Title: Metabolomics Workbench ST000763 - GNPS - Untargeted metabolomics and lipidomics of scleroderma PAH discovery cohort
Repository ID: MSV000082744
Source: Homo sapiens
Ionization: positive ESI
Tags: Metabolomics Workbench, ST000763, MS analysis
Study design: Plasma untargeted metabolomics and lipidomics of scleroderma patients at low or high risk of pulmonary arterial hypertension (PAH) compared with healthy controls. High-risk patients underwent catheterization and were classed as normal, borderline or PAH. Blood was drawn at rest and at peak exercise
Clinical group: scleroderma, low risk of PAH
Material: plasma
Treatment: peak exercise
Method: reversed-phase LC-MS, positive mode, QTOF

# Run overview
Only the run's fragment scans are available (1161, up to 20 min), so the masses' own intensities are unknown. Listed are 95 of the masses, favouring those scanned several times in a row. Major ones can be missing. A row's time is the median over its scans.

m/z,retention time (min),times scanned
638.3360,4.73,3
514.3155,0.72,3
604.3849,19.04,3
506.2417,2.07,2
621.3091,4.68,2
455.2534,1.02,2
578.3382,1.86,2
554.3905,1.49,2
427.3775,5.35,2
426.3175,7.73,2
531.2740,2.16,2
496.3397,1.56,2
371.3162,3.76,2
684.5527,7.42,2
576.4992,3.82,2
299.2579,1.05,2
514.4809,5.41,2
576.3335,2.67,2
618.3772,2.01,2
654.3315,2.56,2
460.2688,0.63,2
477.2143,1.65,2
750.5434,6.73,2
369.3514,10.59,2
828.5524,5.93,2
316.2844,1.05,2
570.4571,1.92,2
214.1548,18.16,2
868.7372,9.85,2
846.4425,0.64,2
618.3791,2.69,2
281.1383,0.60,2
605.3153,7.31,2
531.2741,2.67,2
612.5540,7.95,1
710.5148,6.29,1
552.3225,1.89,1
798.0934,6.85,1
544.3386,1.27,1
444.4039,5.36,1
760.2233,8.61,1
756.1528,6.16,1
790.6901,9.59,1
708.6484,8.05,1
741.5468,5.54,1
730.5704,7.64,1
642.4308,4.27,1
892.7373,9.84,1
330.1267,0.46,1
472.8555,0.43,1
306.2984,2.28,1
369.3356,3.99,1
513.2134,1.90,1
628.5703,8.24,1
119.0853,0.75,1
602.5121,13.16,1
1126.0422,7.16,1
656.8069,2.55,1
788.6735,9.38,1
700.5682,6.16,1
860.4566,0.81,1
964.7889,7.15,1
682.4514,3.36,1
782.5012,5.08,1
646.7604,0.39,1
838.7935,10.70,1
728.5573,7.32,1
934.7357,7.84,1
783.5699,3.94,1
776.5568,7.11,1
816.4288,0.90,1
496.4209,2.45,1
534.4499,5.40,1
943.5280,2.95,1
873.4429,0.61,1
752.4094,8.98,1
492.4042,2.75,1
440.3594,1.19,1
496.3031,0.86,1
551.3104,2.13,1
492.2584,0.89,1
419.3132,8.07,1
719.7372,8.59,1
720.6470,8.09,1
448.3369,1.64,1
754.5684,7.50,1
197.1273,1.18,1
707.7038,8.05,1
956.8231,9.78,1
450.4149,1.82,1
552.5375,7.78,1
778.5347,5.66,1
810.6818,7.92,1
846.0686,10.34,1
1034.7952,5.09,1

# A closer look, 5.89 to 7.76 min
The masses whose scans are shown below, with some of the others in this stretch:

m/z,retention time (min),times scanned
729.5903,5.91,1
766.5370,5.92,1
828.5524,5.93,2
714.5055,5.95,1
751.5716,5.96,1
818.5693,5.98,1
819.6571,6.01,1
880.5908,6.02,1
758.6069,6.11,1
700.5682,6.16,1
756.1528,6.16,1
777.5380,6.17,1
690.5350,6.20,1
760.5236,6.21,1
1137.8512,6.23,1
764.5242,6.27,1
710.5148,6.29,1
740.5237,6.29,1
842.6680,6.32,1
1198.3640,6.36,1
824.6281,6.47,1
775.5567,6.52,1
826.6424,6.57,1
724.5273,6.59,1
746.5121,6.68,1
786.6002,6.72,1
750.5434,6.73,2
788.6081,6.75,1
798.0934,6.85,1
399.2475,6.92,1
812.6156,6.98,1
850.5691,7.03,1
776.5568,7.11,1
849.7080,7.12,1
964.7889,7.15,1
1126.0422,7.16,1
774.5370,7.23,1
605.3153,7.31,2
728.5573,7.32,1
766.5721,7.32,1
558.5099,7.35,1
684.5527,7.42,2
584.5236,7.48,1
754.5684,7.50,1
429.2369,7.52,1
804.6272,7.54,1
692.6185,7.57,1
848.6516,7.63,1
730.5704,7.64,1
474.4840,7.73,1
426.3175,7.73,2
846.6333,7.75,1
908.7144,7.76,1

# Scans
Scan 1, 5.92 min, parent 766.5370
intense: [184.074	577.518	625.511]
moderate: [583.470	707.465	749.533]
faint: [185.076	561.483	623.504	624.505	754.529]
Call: Ion formula C41H78NNaO8P+; adduct and structure open. Class: Glycerophospholipids.

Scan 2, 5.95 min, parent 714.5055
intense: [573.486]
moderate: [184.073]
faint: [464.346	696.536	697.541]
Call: Ion formula C39H73NO8P+; adduct and structure open. Class: Glycerophospholipids.

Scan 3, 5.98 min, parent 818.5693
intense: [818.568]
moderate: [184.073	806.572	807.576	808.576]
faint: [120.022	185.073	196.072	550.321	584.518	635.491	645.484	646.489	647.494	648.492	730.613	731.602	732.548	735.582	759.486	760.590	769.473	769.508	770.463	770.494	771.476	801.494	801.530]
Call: The ion is best explained as C47H81NO8P+.

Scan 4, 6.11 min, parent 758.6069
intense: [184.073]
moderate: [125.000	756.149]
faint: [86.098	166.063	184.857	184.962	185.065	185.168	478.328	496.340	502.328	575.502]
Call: Level 4: C43H85NO7P+.

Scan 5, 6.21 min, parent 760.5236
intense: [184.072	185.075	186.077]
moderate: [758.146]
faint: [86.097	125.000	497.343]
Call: [M+H]+ of PC O-36:8, C44H74NO7P (rule-based lipid annotation).

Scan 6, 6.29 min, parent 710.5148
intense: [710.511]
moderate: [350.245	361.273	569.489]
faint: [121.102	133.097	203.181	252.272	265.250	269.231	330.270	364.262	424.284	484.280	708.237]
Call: Best ion formula, uncertain: C40H73NO7P+.

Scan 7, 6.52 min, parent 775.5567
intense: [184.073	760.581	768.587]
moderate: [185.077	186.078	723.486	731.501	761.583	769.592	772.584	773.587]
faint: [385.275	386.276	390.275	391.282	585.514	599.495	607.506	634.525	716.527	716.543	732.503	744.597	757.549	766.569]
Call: Best ion formula, uncertain: C41H80N2O9P+.

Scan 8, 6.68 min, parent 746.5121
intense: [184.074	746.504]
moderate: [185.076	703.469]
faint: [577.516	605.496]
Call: Best ion formula, uncertain: C41H74NNaO7P+. Another ion of the same compound would help confirm this.

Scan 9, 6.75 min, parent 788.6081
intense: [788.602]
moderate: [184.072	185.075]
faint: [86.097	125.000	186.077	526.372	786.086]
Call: Ion formula C44H85NO8P+; adduct and structure open. What was isolated is the M+2 isotope of that ion.

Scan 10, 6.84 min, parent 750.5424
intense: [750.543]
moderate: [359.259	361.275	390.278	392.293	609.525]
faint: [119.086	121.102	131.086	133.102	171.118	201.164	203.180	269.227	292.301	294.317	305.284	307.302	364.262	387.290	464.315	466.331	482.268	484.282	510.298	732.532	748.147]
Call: Lipid PE O-38:6 (C43H76NO7P, [M+H]+); chains and positions are not fixed.

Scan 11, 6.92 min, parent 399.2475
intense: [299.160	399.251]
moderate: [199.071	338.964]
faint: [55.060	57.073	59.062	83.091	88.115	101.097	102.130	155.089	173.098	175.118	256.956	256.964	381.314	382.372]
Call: Best ion formula, uncertain: C18H40O7P+. This scan alone may not settle the call.

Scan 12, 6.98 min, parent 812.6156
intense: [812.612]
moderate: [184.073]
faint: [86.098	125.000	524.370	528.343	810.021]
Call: phosphatidylcholine; PC 38:3; C46H86NO8P; [M+H]+.

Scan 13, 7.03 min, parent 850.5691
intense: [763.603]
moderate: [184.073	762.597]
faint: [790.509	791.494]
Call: Elutes with scan 12, and the two masses fit one molecule, C46H86NO8P, as [M+H]+ there and [M+K]+ here. Tentatively the lipid PC 38:3 (C46H86NO8P, [M+K]+). Another ion of the same compound would help confirm this.

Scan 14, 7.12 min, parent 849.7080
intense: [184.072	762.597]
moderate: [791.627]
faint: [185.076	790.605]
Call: Ion formula C47H98N2O8P+; adduct and structure open.

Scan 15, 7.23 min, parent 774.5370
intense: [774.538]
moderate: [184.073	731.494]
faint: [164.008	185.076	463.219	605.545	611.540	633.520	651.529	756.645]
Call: Best ion formula, uncertain: C43H78NNaO7P+. Class: Glycerophospholipids. This scan alone may not settle the call.

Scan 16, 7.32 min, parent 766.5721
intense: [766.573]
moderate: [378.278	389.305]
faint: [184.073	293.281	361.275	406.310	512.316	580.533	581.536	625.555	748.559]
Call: Ion formula C44H81NO7P+; adduct and structure open. Class: Glycerophospholipids.

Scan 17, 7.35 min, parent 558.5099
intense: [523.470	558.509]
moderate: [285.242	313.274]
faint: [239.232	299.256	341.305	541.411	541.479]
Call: Level 3: DG 14:0_16:0 | C33H64O5 | [M+NH4]+.

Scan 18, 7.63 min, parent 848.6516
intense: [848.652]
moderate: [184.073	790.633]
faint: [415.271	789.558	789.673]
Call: Level 3: PC O-42:6 | C50H90NO7P | [M+H]+.

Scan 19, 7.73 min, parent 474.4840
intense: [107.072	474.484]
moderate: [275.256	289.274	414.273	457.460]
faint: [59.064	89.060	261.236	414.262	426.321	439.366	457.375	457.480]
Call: Neutral losses: NH3 to 457.460. By mass alone: 89.060 C4H9O2+. Possible markers: 89.060 (polyethylene glycol unit).

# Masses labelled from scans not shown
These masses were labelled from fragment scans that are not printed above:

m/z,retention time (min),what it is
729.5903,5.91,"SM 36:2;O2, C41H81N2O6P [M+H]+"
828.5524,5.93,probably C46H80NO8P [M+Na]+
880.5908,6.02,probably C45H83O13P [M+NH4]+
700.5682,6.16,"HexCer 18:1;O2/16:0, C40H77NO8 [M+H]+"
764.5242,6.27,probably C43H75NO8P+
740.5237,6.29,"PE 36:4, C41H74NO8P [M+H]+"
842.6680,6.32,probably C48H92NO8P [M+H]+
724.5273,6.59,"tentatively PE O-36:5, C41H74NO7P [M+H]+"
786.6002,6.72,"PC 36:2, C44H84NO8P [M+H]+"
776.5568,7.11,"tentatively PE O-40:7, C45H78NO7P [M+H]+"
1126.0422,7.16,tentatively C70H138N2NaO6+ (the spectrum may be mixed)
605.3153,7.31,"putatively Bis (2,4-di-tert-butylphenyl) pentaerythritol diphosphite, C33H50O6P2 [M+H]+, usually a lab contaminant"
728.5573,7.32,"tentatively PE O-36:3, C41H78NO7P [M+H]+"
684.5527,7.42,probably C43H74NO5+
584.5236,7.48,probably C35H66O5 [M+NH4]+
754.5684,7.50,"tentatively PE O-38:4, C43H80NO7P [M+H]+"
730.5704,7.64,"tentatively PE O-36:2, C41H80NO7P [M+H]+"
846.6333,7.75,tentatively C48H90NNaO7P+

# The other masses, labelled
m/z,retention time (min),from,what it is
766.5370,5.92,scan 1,C41H78NNaO8P+
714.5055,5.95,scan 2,C39H73NO8P+
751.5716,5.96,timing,probably [M+Na]+ of the molecule that gives 729.5903 (SM 36:2;O2)
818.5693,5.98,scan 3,C47H81NO8P+
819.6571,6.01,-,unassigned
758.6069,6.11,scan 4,C43H85NO7P+
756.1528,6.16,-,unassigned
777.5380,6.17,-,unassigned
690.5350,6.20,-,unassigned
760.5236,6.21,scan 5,"PC O-36:8, C44H74NO7P [M+H]+"
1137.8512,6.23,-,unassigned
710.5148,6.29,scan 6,tentatively C40H73NO7P+
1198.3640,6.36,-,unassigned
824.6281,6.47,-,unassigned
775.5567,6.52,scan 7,tentatively C41H80N2O9P+
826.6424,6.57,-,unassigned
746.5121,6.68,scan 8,tentatively C41H74NNaO7P+
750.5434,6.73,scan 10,"PE O-38:6, C43H76NO7P [M+H]+"
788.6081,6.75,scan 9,perhaps an isotope peak of C44H85NO8P+
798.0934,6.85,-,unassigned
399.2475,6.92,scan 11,tentatively C18H40O7P+
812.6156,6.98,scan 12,"PC 38:3, C46H86NO8P [M+H]+"
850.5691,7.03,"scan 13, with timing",probably [M+K]+ of the molecule that gives 812.6156 (PC 38:3)
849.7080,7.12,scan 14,C47H98N2O8P+
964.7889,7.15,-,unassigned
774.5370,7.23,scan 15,tentatively C43H78NNaO7P+
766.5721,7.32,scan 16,C44H81NO7P+
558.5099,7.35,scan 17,"DG 14:0_16:0, C33H64O5 [M+NH4]+"
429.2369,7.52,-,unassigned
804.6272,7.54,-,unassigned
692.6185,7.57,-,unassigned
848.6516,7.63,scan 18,"PC O-42:6, C50H90NO7P [M+H]+"
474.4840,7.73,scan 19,unassigned
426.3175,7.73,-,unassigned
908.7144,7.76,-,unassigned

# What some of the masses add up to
- At 5.91 min, 2 masses probably come from one molecule, SM 36:2;O2 (C41H81N2O6P): 729.5903 [M+H]+ and 751.5716 [M+Na]+.
- At 6.98 min, 2 masses probably come from one molecule, PC 38:3 (C46H86NO8P): 812.6156 [M+H]+ and 850.5691 [M+K]+.